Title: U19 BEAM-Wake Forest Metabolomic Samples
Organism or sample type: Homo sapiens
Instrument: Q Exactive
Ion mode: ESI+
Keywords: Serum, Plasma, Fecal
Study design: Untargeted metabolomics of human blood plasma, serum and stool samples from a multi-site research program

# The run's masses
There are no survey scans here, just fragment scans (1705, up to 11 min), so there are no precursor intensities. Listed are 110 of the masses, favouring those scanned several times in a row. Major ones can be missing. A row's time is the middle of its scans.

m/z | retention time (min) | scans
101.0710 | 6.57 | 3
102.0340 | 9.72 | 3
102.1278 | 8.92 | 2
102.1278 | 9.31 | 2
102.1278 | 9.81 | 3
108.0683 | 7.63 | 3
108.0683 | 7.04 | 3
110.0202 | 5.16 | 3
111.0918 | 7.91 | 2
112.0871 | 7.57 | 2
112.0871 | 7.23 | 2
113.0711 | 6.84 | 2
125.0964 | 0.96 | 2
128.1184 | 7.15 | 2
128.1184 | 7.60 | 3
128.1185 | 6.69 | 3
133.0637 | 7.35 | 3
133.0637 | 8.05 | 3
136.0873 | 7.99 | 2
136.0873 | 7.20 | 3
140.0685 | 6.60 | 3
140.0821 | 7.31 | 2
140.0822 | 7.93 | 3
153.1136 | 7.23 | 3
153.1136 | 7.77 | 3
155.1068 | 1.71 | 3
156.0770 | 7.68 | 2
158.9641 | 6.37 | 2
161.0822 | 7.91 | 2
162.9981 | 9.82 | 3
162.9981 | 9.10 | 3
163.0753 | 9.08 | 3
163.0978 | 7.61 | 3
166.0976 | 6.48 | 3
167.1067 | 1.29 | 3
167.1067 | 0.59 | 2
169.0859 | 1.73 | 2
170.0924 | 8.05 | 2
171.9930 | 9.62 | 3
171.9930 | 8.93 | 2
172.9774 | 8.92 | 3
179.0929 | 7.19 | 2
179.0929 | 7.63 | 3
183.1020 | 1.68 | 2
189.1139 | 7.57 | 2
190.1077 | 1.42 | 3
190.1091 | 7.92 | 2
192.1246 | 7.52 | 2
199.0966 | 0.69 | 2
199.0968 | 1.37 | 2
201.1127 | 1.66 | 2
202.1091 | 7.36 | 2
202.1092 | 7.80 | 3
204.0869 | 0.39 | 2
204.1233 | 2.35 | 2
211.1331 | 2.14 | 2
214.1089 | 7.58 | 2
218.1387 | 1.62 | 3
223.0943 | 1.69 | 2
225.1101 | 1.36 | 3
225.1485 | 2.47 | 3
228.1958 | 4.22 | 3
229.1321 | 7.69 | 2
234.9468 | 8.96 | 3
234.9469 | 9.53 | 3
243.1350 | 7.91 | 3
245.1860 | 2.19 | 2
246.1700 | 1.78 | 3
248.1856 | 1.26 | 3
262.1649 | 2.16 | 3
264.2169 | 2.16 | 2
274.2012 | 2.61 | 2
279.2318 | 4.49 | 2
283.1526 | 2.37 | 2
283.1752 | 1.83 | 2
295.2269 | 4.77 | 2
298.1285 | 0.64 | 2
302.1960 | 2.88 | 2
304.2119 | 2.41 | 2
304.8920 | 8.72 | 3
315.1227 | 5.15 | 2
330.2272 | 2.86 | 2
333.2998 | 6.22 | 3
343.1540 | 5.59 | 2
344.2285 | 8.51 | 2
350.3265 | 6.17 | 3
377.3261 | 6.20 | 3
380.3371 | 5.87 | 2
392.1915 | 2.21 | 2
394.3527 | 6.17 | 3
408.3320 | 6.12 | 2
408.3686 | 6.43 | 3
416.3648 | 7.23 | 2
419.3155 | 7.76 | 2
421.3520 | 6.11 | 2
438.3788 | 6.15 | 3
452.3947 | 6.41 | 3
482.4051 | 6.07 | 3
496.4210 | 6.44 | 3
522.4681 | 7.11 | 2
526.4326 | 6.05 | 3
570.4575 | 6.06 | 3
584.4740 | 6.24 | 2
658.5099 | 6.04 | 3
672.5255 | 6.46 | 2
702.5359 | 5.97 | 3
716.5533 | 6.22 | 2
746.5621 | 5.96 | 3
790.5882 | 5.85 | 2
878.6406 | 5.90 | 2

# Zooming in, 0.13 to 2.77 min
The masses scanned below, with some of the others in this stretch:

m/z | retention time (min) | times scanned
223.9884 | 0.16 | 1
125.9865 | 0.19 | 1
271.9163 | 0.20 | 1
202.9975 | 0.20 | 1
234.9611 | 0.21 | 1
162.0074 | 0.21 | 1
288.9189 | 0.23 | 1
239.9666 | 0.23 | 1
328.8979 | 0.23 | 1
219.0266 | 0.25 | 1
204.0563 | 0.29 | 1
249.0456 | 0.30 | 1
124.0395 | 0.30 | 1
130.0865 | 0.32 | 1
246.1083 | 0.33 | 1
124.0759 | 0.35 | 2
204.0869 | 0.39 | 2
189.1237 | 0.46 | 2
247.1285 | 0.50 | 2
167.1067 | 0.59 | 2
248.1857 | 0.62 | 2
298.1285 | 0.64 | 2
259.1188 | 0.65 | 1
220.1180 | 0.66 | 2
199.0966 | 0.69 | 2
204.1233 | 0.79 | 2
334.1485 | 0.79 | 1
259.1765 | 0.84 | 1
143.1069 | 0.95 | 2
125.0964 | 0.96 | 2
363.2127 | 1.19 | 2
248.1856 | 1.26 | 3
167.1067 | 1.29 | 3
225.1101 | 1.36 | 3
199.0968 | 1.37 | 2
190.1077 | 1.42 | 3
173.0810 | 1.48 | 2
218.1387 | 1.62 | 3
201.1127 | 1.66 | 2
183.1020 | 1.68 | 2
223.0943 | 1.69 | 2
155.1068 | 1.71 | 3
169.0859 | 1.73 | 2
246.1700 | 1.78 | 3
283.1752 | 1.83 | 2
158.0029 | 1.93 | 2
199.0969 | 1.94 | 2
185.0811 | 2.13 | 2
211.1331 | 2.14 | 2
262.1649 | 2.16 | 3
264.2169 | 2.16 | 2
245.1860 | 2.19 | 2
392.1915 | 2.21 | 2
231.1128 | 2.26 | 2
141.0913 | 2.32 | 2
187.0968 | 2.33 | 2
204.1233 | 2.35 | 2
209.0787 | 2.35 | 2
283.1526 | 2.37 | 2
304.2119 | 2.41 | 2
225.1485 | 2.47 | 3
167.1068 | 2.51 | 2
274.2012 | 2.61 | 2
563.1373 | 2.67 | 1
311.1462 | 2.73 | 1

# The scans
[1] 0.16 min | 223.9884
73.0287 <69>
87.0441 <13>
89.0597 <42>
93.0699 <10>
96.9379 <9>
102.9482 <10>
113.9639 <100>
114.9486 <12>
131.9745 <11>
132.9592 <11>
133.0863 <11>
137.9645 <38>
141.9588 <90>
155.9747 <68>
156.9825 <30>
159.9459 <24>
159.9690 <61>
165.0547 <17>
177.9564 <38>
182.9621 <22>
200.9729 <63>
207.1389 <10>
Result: Likely inorganic or metal-containing ion. (p = 0.80)

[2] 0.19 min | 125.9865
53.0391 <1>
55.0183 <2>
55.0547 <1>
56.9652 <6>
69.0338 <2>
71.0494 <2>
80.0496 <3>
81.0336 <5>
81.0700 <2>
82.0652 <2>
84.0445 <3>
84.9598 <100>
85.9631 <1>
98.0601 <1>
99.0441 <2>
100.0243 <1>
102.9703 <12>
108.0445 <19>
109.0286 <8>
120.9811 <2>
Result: Reads as calcium adduct ion (CaC3H4NO2+). (p = 0.65)

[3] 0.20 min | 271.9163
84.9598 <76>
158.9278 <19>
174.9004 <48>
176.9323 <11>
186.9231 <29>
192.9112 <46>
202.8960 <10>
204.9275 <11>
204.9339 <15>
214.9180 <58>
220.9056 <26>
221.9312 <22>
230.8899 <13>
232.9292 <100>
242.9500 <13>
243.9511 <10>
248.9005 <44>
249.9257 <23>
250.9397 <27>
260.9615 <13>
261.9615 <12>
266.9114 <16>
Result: Likely inorganic or metal-containing ion. (p = 0.80)

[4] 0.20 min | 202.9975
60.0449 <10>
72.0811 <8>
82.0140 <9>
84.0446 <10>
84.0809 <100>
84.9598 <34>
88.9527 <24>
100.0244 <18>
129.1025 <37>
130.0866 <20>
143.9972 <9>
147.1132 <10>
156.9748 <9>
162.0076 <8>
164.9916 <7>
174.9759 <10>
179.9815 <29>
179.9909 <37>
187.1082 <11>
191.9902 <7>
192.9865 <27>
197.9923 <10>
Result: No confident formula. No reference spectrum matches.

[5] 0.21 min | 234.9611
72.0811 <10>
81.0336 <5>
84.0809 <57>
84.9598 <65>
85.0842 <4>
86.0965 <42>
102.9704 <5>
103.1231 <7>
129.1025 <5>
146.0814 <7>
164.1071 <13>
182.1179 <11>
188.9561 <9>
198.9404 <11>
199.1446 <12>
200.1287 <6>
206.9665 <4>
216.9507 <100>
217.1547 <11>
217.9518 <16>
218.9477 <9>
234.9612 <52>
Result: Mass differences fit H2O to 216.9507, 2 H2O to 198.9404. No confident formula. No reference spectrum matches.

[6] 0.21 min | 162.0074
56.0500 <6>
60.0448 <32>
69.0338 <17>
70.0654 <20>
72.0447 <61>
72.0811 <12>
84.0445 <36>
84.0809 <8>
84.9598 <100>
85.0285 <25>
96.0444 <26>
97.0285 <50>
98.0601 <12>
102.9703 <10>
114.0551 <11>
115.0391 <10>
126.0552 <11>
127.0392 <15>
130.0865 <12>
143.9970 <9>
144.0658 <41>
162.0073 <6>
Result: Likely inorganic or metal-containing ion. A better scan would help confirm this. (p = 0.78)

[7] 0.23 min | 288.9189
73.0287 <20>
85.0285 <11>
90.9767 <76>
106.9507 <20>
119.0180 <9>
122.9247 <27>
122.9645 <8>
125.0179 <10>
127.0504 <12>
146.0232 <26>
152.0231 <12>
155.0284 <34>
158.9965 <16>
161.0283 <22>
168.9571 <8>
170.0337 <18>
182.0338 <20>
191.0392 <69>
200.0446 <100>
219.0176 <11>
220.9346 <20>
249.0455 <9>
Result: Low-mass fragments fit 85.0285 C4H5O2+, 73.0287 C3H5O2+. No confident formula. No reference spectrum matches.

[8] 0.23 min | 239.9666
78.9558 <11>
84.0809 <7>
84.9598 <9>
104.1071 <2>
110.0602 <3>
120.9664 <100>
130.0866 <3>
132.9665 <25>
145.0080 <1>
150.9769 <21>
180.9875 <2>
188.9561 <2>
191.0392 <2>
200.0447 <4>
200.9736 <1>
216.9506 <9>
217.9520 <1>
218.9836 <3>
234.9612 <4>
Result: Likely inorganic or metal-containing ion. A better scan would help confirm this. (p = 0.78)

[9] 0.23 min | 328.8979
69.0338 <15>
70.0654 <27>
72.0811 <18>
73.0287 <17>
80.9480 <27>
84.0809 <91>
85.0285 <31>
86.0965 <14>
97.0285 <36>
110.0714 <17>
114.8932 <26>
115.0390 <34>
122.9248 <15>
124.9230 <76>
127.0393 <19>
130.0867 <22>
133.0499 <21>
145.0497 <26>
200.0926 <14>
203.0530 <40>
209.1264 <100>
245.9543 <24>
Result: Low-mass fragments fit 127.0393 C6H7O3+, 115.0390 C5H7O3+, 110.0714 C5H8N3+, 97.0285 C5H5O2+, 86.0965 C5H12N+, 85.0285 C4H5O2+, 84.0809 C5H10N+, 73.0287 C3H5O2+, 72.0811 C4H10N+, 70.0654 C4H8N+, 69.0338 C4H5O+. No confident formula. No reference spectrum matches.

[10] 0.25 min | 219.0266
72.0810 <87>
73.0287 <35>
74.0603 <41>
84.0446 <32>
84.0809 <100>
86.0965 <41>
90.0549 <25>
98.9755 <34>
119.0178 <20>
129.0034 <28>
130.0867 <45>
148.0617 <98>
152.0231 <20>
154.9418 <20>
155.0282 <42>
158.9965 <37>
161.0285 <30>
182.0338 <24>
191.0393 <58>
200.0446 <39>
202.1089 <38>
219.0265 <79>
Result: Low-mass fragments fit 90.0549 C3H8NO2+, 84.0446 C4H6NO+, 74.0603 C3H8NO+, 73.0287 C3H5O2+. No confident formula. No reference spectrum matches.

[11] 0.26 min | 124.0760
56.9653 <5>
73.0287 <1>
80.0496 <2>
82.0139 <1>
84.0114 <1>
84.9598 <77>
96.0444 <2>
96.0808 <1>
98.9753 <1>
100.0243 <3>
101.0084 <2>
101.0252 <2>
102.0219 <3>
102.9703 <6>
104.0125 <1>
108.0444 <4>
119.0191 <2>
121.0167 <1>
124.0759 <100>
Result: The ion is C7H10NO+. A better scan would help confirm this.

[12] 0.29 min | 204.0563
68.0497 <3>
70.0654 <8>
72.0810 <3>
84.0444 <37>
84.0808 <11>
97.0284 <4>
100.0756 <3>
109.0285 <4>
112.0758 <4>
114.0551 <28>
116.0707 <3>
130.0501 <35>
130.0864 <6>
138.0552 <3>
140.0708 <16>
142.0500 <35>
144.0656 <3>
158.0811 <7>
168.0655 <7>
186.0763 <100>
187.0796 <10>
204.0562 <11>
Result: Low-mass fragments fit 158.0811 C7H12NO3+, 142.0500 C6H8NO3+, 140.0708 C7H10NO2+, 130.0864 C6H12NO2+, 130.0501 C5H8NO3+. No confident formula. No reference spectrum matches.

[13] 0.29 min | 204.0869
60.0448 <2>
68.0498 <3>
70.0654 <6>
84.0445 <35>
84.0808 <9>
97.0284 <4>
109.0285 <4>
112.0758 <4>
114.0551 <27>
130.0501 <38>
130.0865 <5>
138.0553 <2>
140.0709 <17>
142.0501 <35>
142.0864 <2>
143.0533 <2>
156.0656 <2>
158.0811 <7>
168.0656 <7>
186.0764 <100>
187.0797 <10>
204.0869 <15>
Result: C8H14NO5+; most likely C8H13NO5 as [M+H]+. No structure assigned. (p = 0.85). Class: Carboxylic acids and derivatives.
Annotated peaks: 204.0869: C8H14NO5+ precursor; 186.0764: C8H12NO4+ (loss of H2O); 168.0656: C8H10NO3+ (loss of 2 H2O); 158.0811: C7H12NO3+ (loss of CH2O2); 142.0501: C6H8NO3+ (loss of C2H6O2); 140.0709: C7H10NO2+ (loss of CH2O2 + H2O); 130.0865: C6H12NO2+ (loss of C2H2O3); 130.0501: C5H8NO3+ (loss of C3H6O2); 114.0551: C5H8NO2+ (loss of C3H6O3); 109.0285: C6H5O2+; 84.0808: C5H10N+ (loss of C3H4O5); 84.0445: C4H6NO+ (loss of C4H8O4); 70.0654: C4H8N+ (loss of C4H6O5)

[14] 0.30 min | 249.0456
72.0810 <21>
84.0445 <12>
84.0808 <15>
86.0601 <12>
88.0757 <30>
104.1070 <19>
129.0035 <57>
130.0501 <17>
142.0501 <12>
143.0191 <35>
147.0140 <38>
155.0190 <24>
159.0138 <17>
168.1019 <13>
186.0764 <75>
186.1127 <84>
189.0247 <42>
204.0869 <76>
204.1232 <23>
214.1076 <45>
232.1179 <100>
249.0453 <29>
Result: Mass differences fit C2H4O2 to 189.0247. No confident formula. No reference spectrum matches.

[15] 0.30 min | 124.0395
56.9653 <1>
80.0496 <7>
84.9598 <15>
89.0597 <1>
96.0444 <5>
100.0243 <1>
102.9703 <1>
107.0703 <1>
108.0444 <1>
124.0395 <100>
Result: [M+H]+ of C6H5NO2, probably nicotinic acid, O=C(O)c1cccnc1.

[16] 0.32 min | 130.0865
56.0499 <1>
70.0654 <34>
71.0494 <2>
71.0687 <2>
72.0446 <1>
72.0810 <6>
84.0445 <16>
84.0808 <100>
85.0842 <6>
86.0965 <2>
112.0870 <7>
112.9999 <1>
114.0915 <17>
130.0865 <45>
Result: [M+H]+ of C6H11NO2; best candidate, uncertain: Pipecolic acid, O=C(O)C1CCCCN1. (p = 0.59). Class: Carboxylic acids and derivatives.
Annotated peaks: 130.0865: C6H12NO2+ precursor; 84.0808: C5H10N+ (loss of CH2O2); 84.0445: C4H6NO+ (loss of C2H6O); 72.0810: C4H10N+ (loss of C2H2O2); 70.0654: C4H8N+ (loss of C2H4O2)
Structure candidates for C6H11NO2 [M+H]+, most likely first: 59% Pipecolic acid, O=C(O)C1CCCCN1; 41% not listed

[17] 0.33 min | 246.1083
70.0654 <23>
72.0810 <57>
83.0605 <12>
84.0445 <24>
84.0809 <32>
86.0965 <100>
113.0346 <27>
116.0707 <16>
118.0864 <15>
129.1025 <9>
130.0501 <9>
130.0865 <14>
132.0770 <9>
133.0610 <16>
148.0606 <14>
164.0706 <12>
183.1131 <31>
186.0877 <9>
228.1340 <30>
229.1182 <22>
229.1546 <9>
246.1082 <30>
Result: The ion is C9H16N3O5+. A better scan would help confirm this. (p = 0.95).
Annotated peaks: 246.1082: C9H16N3O5+ precursor; 186.0877: C7H12N3O3+ (loss of C2H4O2); 148.0606: C5H10NO4+ (loss of C4H6N2O); 133.0610: C4H9N2O3+ (loss of C5H7NO2); 132.0770: C4H10N3O2+ (loss of C5H6O3); 130.0865: C6H12NO2+ (loss of C3H4N2O3); 130.0501: C5H8NO3+ (loss of C4H8N2O2); 129.1025: C6H13N2O+ (loss of C3H3NO4); 118.0864: C5H12NO2+ (loss of C4H4N2O3); 116.0707: C5H10NO2+ (loss of C4H6N2O3); 113.0346: C4H5N2O2+ (loss of C5H11NO3); 86.0965: C5H12N+ (loss of C4H4N2O5); 84.0809: C5H10N+ (loss of C4H6N2O5); 84.0445: C4H6NO+ (loss of C5H10N2O4); 83.0605: C4H7N2+ (loss of C5H9NO5); 72.0810: C4H10N+ (loss of C5H6N2O5); 70.0654: C4H8N+ (loss of C5H8N2O5)

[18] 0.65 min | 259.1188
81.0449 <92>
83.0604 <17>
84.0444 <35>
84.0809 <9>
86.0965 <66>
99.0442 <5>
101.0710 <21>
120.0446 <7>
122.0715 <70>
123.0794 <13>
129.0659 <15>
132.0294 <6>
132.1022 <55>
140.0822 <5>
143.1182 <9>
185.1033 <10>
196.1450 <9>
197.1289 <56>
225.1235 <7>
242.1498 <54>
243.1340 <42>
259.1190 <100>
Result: Low-mass fragments fit 143.1182 C7H15N2O+, 140.0822 C6H10N3O+, 122.0715 C6H8N3+, 101.0710 C4H9N2O+, 99.0442 C5H7O2+, 86.0965 C5H12N+, 84.0809 C5H10N+, 84.0444 C4H6NO+, 83.0604 C4H7N2+, 81.0449 C4H5N2+. Formula candidates: C13H15N4O2+, score 0.30. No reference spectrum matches.

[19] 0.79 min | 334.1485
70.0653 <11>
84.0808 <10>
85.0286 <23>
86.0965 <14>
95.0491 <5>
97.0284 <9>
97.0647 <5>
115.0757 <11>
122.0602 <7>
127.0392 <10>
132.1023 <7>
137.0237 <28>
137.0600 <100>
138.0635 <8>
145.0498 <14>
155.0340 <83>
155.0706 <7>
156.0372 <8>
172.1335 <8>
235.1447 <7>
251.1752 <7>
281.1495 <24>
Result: Low-mass fragments fit 172.1335 C9H18NO2+, 155.0706 C8H11O3+, 155.0340 C7H7O4+, 145.0498 C6H9O4+, 137.0600 C8H9O2+, 132.1023 C6H14NO2+, 127.0392 C6H7O3+, 122.0602 C7H8NO+, 115.0757 C6H11O2+, 97.0647 C6H9O+, 97.0284 C5H5O2+, 95.0491 C6H7O+, 86.0965 C5H12N+, 85.0286 C4H5O2+, 84.0808 C5H10N+, 70.0653 C4H8N+. No confident formula. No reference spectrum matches.

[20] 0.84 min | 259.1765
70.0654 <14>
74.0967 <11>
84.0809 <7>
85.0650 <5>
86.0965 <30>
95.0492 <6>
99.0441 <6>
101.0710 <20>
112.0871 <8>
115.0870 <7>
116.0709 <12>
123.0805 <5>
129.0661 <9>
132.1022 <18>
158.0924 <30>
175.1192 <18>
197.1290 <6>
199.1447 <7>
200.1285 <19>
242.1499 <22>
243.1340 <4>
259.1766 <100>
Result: Tentatively Arg-C5:0, CCCCC(=O)NC(CCCNC(=N)N)C(=O)O or a related isomer (C11H22N4O3, [M+H]+). This structure is predicted, not taken from a compound database. (p = 0.52).
Annotated peaks: 259.1766: C11H23N4O3+ precursor; 242.1499: C11H20N3O3+ (loss of NH3); 200.1285: C10H18NO3+ (loss of CH5N3); 199.1447: C10H19N2O2+ (loss of CH4N2O); 197.1290: C10H17N2O2+ (loss of CH6N2O); 175.1192: C6H15N4O2+ (loss of C5H8O); 158.0924: C6H12N3O2+ (loss of C5H11NO); 132.1022: C6H14NO2+ (loss of C5H9N3O); 129.0661: C5H9N2O2+ (loss of C6H14N2O); 123.0805: C8H11O+ (loss of C3H12N4O2); 116.0709: C5H10NO2+ (loss of C6H13N3O); 115.0870: C5H11N2O+ (loss of C6H12N2O2); 112.0871: C5H10N3+ (loss of C6H13NO3); 101.0710: C4H9N2O+ (loss of C7H14N2O2); 99.0441: C5H7O2+ (loss of C6H16N4O); 95.0492: C6H7O+ (loss of C5H16N4O2); 86.0965: C5H12N+ (loss of C6H11N3O3); 85.0650: C5H9O+ (loss of C6H14N4O2); 84.0809: C5H10N+ (loss of C6H13N3O3); 74.0967: C4H12N+ (loss of C7H11N3O3); 70.0654: C4H8N+ (loss of C7H15N3O3)

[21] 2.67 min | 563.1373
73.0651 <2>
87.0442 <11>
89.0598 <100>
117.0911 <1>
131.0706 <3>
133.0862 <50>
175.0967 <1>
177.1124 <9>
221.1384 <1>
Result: Tentatively COc1cc(C(=O)OCC2OC(OC(=O)c3cc(OC)c(O)c(OC)c3)C(O)C(O)C2O)cc(OC)c1O or a related isomer (C24H28O14, [M+Na]+). This ion alone may not settle the call. (p = 0.51).
Annotated peaks: 177.1124: C8H17O4+; 133.0862: C6H13O3+; 89.0598: C4H9O2+; 87.0442: C4H7O2+

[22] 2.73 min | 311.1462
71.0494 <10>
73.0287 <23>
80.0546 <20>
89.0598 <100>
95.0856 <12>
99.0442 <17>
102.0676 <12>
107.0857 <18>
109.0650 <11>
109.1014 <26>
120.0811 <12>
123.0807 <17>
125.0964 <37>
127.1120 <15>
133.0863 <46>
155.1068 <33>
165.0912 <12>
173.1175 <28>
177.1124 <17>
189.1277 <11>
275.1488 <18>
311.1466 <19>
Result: Low-mass fragments fit 173.1175 C9H17O3+, 155.1068 C9H15O2+, 133.0863 C6H13O3+, 127.1120 C8H15O+, 125.0964 C8H13O+, 123.0807 C8H11O+, 120.0811 C8H10N+, 109.1014 C8H13+, 109.0650 C7H9O+, 107.0857 C8H11+, 99.0442 C5H7O2+, 95.0856 C7H11+, 89.0598 C4H9O2+, 73.0287 C3H5O2+, 71.0494 C4H7O+. No confident formula. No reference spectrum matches.

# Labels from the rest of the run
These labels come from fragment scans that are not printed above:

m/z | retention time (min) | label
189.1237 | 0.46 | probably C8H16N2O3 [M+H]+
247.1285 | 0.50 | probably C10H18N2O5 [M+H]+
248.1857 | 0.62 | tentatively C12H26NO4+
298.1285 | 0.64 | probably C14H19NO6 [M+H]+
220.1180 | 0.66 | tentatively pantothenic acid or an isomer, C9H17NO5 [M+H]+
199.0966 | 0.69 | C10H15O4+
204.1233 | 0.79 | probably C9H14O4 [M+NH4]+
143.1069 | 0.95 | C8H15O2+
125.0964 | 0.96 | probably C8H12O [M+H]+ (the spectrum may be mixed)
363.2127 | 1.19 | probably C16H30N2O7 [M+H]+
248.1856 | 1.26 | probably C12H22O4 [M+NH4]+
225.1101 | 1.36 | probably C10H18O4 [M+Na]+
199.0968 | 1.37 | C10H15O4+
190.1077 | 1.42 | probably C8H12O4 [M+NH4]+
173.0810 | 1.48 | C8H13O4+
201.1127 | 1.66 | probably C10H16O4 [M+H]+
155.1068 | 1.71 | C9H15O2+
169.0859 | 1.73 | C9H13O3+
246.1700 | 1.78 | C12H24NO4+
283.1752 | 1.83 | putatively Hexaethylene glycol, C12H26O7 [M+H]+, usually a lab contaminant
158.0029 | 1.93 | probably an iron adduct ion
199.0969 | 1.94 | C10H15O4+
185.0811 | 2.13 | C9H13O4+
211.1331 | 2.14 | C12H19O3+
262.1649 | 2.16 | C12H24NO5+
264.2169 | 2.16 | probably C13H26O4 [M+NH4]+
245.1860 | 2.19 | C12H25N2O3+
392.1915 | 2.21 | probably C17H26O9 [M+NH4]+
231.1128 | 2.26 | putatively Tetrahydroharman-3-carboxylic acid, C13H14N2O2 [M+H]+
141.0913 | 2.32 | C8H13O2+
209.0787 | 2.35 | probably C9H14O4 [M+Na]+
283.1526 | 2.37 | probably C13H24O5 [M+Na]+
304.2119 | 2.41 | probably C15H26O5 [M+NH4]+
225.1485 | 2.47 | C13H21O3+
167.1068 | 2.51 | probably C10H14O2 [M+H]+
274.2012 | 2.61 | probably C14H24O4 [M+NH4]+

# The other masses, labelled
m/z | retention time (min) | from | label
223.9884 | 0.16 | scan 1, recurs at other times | probably an inorganic or metal-containing ion (perhaps background, or a peak's tail)
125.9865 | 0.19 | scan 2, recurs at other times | probably a calcium adduct ion (perhaps background, or a peak's tail)
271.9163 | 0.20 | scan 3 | probably an inorganic or metal-containing ion
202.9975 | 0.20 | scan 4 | unlabelled
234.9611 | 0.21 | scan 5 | unlabelled
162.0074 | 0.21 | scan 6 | probably an inorganic or metal-containing ion
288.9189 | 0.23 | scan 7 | unlabelled
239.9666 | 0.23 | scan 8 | probably an inorganic or metal-containing ion
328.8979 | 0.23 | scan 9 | unlabelled
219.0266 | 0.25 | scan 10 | unlabelled
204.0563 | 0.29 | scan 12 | unlabelled
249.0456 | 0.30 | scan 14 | unlabelled
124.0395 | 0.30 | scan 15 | likely nicotinic acid, C6H5NO2 [M+H]+
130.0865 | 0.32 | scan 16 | tentatively Pipecolic acid, C6H11NO2 [M+H]+
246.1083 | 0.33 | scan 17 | probably C9H16N3O5+
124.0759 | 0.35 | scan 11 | probably C7H10NO+
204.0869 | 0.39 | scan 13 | probably C8H13NO5 [M+H]+
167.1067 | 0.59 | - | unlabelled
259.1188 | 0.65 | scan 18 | unlabelled
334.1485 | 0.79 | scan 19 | unlabelled
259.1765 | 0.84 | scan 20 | tentatively Arg-C5:0 or an isomer, C11H22N4O3 [M+H]+
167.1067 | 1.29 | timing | probably [M+H-2H2O]+ of the molecule that gives 225.1101 (C10H18O4)
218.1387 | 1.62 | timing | probably [M+NH4]+ of the molecule that gives 201.1127 (C10H16O4)
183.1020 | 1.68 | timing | probably [M+H-H2O]+ of the molecule that gives 201.1127 (C10H16O4)
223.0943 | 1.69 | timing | probably [M+Na]+ of the molecule that gives 201.1127 (C10H16O4)
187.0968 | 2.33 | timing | probably [M+H]+ of the molecule that gives 209.0787 (C9H14O4)
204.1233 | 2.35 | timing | probably [M+NH4]+ of the molecule that gives 209.0787 (C9H14O4)
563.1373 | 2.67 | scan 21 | tentatively COc1cc(C(=O)OCC2OC(OC(=O)c3cc(OC)c(O)c(OC)c3)C(O)C(O)C2O)cc(OC)c1O or an isomer, C24H28O14 [M+Na]+
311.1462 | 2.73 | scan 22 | unlabelled

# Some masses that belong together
- At 1.36 min, 2 masses probably come from one molecule, C10H18O4: 225.1101 [M+Na]+ and 167.1067 [M+H-2H2O]+.
- At 1.66 min, 4 masses probably come from one molecule, C10H16O4: 201.1127 [M+H]+, 223.0943 [M+Na]+, 218.1387 [M+NH4]+ and 183.1020 [M+H-H2O]+.
- At 2.35 min, 3 masses probably come from one molecule, C9H14O4: 209.0787 [M+Na]+, 187.0968 [M+H]+ and 204.1233 [M+NH4]+.